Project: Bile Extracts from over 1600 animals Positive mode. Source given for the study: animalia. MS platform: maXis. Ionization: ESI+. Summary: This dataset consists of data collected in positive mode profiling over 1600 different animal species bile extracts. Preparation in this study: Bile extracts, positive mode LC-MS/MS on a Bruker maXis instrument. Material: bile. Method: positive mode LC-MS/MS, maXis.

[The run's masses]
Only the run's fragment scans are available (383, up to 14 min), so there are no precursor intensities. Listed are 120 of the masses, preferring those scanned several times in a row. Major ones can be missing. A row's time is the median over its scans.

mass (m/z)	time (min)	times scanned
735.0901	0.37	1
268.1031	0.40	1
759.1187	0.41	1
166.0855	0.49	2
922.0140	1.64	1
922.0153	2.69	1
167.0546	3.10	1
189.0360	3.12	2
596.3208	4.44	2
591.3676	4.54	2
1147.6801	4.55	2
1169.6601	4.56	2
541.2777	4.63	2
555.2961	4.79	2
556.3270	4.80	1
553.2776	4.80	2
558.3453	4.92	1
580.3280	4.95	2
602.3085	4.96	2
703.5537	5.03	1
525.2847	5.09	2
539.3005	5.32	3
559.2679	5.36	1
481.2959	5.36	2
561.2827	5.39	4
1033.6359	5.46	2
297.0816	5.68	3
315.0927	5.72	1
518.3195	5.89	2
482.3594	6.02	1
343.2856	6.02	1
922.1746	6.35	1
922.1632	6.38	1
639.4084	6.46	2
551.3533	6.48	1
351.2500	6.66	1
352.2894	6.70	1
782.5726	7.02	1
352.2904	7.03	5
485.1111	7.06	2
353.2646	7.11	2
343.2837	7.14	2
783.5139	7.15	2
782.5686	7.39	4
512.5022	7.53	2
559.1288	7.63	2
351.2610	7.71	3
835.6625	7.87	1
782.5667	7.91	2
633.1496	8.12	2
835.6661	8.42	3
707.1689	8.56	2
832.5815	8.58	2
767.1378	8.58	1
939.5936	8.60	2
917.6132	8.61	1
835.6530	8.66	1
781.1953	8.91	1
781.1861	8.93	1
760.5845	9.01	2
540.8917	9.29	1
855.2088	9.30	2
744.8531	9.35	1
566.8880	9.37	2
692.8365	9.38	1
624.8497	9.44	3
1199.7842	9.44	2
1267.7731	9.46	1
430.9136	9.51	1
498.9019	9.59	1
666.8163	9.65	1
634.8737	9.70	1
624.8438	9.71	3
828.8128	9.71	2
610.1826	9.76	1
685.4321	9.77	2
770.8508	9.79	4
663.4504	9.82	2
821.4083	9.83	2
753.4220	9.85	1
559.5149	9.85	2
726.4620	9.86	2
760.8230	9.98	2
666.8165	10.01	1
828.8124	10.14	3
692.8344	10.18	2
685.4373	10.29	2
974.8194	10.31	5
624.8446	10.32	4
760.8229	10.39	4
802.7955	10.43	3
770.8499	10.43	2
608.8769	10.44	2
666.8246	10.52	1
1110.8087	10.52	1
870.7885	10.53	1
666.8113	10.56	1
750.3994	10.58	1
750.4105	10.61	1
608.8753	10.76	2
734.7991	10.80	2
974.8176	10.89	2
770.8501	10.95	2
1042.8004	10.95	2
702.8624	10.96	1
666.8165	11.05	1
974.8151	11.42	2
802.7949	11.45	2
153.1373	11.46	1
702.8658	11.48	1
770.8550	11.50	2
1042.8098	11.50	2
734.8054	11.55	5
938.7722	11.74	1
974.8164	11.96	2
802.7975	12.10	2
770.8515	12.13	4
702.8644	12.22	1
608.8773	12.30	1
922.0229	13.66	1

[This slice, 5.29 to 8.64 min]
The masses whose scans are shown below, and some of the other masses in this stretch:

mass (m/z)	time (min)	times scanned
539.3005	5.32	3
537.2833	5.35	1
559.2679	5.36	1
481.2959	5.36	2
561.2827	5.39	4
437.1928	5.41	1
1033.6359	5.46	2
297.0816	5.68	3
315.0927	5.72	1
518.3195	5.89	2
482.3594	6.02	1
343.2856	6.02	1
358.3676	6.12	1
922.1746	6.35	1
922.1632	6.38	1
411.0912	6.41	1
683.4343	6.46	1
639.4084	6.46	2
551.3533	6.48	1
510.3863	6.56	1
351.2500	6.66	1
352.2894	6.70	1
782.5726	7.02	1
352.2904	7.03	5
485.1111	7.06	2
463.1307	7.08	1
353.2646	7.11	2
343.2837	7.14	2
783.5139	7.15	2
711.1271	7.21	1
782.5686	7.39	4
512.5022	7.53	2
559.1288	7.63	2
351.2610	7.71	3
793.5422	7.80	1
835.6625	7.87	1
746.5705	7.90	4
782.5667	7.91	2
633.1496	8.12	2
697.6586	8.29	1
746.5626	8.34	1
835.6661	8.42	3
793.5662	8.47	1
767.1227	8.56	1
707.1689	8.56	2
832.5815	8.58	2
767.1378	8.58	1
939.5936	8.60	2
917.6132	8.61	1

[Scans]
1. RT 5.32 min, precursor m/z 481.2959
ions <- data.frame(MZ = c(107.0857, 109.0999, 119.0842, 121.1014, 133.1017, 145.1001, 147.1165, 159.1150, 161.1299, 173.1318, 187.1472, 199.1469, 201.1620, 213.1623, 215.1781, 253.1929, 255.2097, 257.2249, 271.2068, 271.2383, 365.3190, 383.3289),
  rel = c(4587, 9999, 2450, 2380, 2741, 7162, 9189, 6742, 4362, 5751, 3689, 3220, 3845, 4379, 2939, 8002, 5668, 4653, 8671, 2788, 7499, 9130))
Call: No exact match. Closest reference: a known compound, CC(CCC(CCO)OS(=O)(=O)O)C1CCC2C3C(O)CC4CC(O)CCC4(C)C3CC(O)C12C ([M+H-2H2O]+ 483.2775), shifted by -1.9793 (+CH2 -O). That gives C27H45O5S+. Treat the relationship as a lead only.
Peak assignments:
  383.3289 C27H43O+ (H2O4S lost)
  257.2249 C19H29+
  255.2097 C19H27+
  253.1929 C19H25+
  215.1781 C16H23+
  213.1623 C16H21+
  201.1620 C15H21+
  199.1469 C15H19+
  187.1472 C14H19+
  173.1318 C13H17+
  147.1165 C11H15+
  145.1001 C11H13+
  133.1017 C10H13+
  121.1014 C9H13+
  119.0842 C9H11+
  107.0857 C8H11+

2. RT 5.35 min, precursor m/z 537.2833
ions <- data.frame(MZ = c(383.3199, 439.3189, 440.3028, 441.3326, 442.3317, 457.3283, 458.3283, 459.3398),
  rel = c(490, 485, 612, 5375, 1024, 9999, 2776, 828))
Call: C27H46NaO7S+; most likely C27H46O7S as [M+Na]+. No structure assigned. Class: Steroids and steroid derivatives.
Peak assignments:
  457.3283 C27H46NaO4+ (SO3 lost)
  441.3326 C27H46NaO3+ (O4S lost)
  439.3189 C27H44NaO3+ (H2O4S lost)

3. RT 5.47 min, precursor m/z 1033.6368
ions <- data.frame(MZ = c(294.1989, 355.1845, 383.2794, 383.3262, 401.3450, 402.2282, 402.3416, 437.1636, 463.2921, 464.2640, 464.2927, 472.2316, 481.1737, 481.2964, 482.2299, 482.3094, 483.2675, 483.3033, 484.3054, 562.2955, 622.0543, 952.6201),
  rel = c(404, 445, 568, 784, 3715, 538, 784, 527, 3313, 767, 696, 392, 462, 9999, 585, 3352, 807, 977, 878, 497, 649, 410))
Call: Ion formula probably C54H97O14S2+. Class: Steroids and steroid derivatives.
Peak assignments:
  401.3450 C24H49O2S+

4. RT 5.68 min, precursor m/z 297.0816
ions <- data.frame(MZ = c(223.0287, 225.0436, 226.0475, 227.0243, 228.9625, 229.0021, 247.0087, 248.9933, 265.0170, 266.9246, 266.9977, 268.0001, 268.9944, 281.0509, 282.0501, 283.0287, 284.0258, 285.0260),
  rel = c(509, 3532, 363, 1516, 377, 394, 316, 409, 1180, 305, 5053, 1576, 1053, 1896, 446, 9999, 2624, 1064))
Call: Likely siloxane background ion. This scan alone may not settle the call.

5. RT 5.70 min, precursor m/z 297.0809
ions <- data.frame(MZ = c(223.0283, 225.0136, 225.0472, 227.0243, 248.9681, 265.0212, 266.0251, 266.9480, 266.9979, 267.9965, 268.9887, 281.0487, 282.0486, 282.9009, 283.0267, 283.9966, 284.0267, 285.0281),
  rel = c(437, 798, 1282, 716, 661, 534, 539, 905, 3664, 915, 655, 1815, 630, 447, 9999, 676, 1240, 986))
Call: Likely siloxane background ion. This scan alone may not settle the call.

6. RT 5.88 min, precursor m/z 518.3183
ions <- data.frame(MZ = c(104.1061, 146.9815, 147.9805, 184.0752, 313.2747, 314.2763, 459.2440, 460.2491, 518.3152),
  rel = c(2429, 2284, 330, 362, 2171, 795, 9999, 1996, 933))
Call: Lipid LPC 16:0 (C24H50NO7P, [M+Na]+); chains and positions are not fixed.
Peak assignments:
  518.3152 C24H50NNaO7P+ (precursor)
  459.2440 C21H41NaO7P+ (C3H9N lost)
  313.2747 C19H37O3+
  146.9815 C2H5NaO4P+
  104.1061 C5H14NO+

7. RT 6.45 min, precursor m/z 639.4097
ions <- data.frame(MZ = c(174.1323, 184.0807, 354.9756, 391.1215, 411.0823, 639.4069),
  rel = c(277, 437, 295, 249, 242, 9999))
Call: Ion formula probably C33H60NaO10+. This scan alone may not settle the call.

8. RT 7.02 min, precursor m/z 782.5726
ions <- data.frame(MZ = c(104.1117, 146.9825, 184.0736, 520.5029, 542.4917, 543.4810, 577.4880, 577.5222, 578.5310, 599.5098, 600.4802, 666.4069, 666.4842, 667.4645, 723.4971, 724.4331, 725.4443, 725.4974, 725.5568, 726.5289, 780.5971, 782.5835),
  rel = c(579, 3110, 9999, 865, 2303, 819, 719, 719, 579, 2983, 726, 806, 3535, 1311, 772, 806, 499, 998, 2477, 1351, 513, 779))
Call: Ion formula probably C42H82NNaO8P+. This scan alone may not settle the call.
Peak assignments:
  723.4971 C39H73NaO8P+ (C3H9N lost)
  667.4645 C36H69NaO7P+
  577.5222 C37H69O4+
  543.4810 C36H63O3+

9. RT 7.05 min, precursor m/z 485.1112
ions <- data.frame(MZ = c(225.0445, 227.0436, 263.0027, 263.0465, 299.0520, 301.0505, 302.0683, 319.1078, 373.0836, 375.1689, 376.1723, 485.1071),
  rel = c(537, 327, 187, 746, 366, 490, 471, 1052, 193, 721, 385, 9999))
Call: Ion formula probably C23H21F3N2NaO3S+. Another ion of the same compound would help confirm this.

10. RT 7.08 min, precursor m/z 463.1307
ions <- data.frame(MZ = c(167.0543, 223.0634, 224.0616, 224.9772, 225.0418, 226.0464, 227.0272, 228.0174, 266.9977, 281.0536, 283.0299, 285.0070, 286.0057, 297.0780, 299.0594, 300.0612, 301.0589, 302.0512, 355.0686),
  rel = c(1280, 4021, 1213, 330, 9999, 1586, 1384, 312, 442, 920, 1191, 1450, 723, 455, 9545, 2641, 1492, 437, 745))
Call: Likely siloxane background ion.

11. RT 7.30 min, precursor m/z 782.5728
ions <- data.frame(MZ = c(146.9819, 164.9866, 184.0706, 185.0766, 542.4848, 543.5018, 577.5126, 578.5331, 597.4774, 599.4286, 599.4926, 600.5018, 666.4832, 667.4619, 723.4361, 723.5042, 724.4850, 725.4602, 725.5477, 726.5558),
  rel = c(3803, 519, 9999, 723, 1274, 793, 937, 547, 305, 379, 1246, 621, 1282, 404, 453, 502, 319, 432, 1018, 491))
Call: The ion is C42H82NNaO8P+. Class: Glycerophospholipids. This scan alone may not settle the call.
Peak assignments:
  667.4619 C36H69NaO7P+
  666.4832 C36H70NNaO6P+
  578.5331 C40H68NO+
  146.9819 C2H5NaO4P+

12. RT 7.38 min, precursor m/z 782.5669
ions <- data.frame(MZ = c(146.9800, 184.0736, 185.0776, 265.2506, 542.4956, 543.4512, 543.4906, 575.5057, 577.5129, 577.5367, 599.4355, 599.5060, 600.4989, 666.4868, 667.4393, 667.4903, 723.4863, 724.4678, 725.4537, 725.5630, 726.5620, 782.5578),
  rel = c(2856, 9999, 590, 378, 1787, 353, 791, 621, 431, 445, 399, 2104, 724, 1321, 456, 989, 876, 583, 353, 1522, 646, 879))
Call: Probably PC 36:4, C44H80NO8P, as [M+H]+.
Peak assignments:
  600.4989 C38H66NO4+
  599.5060 C39H67O4+
  575.5057 C37H67O4+
  543.4906 C33H68O3P+
  542.4956 C36H64NO2+

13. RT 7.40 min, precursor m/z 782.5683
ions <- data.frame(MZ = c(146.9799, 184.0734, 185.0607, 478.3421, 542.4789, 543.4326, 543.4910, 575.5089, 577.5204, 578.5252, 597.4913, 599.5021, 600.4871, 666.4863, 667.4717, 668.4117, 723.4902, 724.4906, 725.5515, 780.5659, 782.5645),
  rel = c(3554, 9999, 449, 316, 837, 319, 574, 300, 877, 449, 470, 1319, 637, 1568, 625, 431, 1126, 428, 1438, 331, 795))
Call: Probably PC 36:4, C44H80NO8P, as [M+H]+.
Peak assignments:
  782.5645 C44H81NO8P+ (precursor)
  725.5515 C42H78O7P+ (C2H3NO lost)
  723.4902 C41H72O8P+ (C3H9N lost)
  667.4717 C38H68O7P+
  666.4863 C38H69NO6P+
  599.5021 C39H67O4+
  597.4913 C39H65O4+
  577.5204 C37H69O4+
  543.4910 C33H68O3P+
  185.0607 C12H9O2+
  184.0734 C5H15NO4P+

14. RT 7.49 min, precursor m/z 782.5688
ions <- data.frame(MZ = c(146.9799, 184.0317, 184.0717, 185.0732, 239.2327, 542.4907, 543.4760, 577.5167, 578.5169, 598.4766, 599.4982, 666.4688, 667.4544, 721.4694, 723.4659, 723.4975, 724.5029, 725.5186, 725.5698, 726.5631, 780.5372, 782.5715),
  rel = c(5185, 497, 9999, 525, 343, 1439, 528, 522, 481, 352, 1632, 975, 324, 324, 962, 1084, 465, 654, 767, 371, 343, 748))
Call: The ion is C42H82NNaO8P+.
Peak assignments:
  782.5715 C42H82NNaO8P+ (precursor)
  723.4975 C39H73NaO8P+ (C3H9N lost)
  578.5169 C36H68NO4+

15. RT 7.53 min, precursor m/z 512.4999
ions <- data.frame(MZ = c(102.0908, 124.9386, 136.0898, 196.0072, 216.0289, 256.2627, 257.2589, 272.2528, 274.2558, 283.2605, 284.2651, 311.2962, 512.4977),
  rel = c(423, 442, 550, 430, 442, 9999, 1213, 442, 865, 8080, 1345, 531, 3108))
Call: The ion is C32H66NO3+. This scan alone may not settle the call.
Peak assignments:
  512.4977 C32H66NO3+ (precursor)
  311.2962 C20H39O2+
  283.2605 C18H35O2+
  256.2627 C16H34NO+
  102.0908 C5H12NO+

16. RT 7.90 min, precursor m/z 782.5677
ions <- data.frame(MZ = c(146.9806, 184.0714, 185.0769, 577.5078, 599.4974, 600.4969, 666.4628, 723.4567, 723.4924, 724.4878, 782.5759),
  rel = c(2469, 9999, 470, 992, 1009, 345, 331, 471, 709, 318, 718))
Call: The ion is C42H82NNaO8P+. Class: Glycerophospholipids.
Peak assignments:
  723.4924 C39H73NaO8P+ (C3H9N lost)
  146.9806 C2H5NaO4P+

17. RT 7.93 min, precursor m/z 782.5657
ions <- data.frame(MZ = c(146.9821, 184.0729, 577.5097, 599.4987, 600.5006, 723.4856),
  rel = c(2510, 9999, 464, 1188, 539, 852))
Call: Ion formula probably C42H82NNaO8P+.
Peak assignments:
  723.4856 C39H73NaO8P+ (C3H9N lost)
  146.9821 C2H5NaO4P+

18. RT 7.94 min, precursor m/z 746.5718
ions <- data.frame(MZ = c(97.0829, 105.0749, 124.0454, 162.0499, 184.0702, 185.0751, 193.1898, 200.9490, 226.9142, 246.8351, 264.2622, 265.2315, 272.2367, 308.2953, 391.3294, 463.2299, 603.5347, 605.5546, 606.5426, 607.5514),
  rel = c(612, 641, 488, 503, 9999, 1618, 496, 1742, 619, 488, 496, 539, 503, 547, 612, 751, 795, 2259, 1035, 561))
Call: The ion is C41H81NO8P+.

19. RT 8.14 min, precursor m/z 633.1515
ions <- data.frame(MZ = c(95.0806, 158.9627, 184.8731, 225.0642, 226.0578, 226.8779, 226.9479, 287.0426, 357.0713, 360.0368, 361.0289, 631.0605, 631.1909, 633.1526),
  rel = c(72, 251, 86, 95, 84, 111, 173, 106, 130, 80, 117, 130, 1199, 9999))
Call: Likely siloxane background ion. This scan alone may not settle the call.

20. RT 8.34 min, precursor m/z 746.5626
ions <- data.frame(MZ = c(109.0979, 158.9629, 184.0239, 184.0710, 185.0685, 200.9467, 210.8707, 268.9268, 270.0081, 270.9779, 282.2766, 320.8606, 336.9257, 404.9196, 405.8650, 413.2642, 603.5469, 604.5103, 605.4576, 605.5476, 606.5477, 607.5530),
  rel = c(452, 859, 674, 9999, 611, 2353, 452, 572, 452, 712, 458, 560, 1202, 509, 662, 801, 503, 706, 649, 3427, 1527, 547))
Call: The ion is C41H81NO8P+.
Peak assignments:
  606.5477 C38H72NO4+
  605.5476 C39H73O4+
  605.4576 C33H66O7P+
  603.5469 C36H76O4P+
  413.2642 C19H42O7P+
  282.2766 C18H36NO+
  184.0239 C7H6NO5+

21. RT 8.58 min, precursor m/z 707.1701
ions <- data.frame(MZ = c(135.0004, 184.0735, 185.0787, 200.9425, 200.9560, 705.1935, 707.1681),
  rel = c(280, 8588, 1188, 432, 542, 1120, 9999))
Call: Likely siloxane background ion. This scan alone may not settle the call.

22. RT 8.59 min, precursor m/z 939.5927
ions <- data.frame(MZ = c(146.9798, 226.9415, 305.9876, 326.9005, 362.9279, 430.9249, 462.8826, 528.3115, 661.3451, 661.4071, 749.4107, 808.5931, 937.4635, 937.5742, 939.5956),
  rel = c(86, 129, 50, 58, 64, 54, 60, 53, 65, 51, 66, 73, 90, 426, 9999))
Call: Ion formula probably C51H88O13P+. This scan alone may not settle the call.

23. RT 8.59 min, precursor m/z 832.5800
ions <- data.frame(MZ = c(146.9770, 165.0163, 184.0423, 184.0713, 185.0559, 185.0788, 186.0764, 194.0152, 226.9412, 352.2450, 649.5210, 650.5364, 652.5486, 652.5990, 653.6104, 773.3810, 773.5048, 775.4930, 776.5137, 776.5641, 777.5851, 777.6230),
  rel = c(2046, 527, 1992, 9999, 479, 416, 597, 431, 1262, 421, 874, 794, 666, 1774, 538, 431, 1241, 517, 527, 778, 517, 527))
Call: C48H83NO8P+; most likely C48H82NO8P as [M+H]+. No structure assigned. Class: Glycerophospholipids.
Peak assignments:
  777.5851 C46H82O7P+ (C2HNO lost)
  776.5641 C45H79NO7P+ (C3H4O lost)
  776.5137 C44H75NO8P+ (C4H8 lost)
  773.5048 C45H74O8P+ (C3H9N lost)
  185.0788 C9H13O4+
  185.0559 C5H14O5P+
  184.0713 C5H15NO4P+
  165.0163 C8H5O4+

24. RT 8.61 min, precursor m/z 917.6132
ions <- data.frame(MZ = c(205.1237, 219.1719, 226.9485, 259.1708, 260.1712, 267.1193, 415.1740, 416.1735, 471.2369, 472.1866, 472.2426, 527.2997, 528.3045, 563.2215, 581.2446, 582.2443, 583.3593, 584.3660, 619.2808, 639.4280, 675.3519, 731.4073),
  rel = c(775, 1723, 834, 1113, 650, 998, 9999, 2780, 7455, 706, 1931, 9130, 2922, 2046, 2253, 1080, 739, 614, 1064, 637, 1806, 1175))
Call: Tentatively CC(C)(C)c1cc(CCC(=O)OCC(CO)(COC(=O)CCc2cc(C(C)(C)C)c(O)c(C(C)(C)C)c2)COC(=O)CCc2cc(C(C)(C)C)c(O)c(C(C)(C)C)c2)cc(C(C)(C)C)c1O (C56H84O10, [M+H]+). This scan alone may not settle the call.
Peak assignments:
  731.4073 C44H59O9+
  675.3519 C40H51O9+
  639.4280 C39H59O7+
  583.3593 C35H51O7+
  563.2215 C32H35O9+
  527.2997 C31H43O7+
  471.2369 C27H35O7+
  415.1740 C23H27O7+
  259.1708 C17H23O2+
  219.1719 C15H23O+
  205.1237 C13H17O2+
Structure candidates for C56H84O10 [M+H]+, most likely first:
  CC(C)(C)c1cc(CCC(=O)OCC(CO)(COC(=O)CCc2cc(C(C)(C)C)c(O)c(C(C)(C)C)c2)COC(=O)CCc2cc(C(C)(C)C)c(O)c(C(C)(C)C)c2)cc(C(C)(C)C)c1O, p=0.68
  none of these, p=0.32

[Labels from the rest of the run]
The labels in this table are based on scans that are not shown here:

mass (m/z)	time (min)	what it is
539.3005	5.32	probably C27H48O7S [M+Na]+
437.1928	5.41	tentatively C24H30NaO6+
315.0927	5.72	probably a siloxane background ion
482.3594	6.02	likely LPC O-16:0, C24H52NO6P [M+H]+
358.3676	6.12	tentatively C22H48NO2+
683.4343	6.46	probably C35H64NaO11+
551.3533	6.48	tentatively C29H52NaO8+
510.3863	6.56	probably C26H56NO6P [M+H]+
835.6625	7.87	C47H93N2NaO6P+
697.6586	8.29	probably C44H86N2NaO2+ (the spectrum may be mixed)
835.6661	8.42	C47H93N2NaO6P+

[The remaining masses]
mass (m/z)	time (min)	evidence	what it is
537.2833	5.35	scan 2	probably C27H46O7S [M+Na]+
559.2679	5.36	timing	probably [M+2Na-H]+ of the molecule that gives 537.2833 (C27H46O7S)
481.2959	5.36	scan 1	C27H45O5S+
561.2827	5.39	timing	probably [M+2Na-H]+ of the molecule that gives 539.3005 (C27H48O7S)
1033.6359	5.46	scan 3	tentatively C54H97O14S2+
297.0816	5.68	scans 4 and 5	probably a siloxane background ion
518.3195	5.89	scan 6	LPC 16:0, C24H50NO7P [M+Na]+
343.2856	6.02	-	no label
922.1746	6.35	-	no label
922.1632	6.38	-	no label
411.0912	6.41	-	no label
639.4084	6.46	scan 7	tentatively C33H60NaO10+
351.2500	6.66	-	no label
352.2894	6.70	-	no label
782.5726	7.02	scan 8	tentatively C42H82NNaO8P+
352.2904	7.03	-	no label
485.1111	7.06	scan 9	tentatively C23H21F3N2NaO3S+
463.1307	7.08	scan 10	probably a siloxane background ion
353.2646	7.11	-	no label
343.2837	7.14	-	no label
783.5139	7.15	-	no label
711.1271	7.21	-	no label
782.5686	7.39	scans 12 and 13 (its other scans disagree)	likely PC 36:4, C44H80NO8P [M+H]+
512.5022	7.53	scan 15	probably C32H66NO3+
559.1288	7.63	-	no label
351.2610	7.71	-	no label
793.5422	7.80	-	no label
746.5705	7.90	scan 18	probably C41H81NO8P+
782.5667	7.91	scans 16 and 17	C42H82NNaO8P+
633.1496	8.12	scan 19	probably a siloxane background ion
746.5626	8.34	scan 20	C41H81NO8P+
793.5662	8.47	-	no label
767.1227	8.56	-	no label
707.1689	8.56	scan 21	probably a siloxane background ion
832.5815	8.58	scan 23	probably C48H82NO8P [M+H]+
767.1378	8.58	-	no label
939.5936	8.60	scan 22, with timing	tentatively C51H88O13P+, though it may just be [M+Na]+ of the molecule that gives 917.6132 (C56H84O10), usually a lab contaminant
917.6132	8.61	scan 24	tentatively CC(C)(C)c1cc(CCC(=O)OCC(CO)(COC(=O)CCc2cc(C(C)(C)C)c(O)c(C(C)(C)C)c2)COC(=O)CCc2cc(C(C)(C)C)c(O)c(C(C)(C)C)c2)cc(C(C)(C)C)c1O, C56H84O10 [M+H]+, usually a lab contaminant

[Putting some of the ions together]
- At 5.32 min, 2 masses probably come from one molecule, C27H48O7S: 539.3005 [M+Na]+ and 561.2827 [M+2Na-H]+.
- At 5.35 min, 2 masses probably come from one molecule, C27H46O7S: 537.2833 [M+Na]+ and 559.2679 [M+2Na-H]+.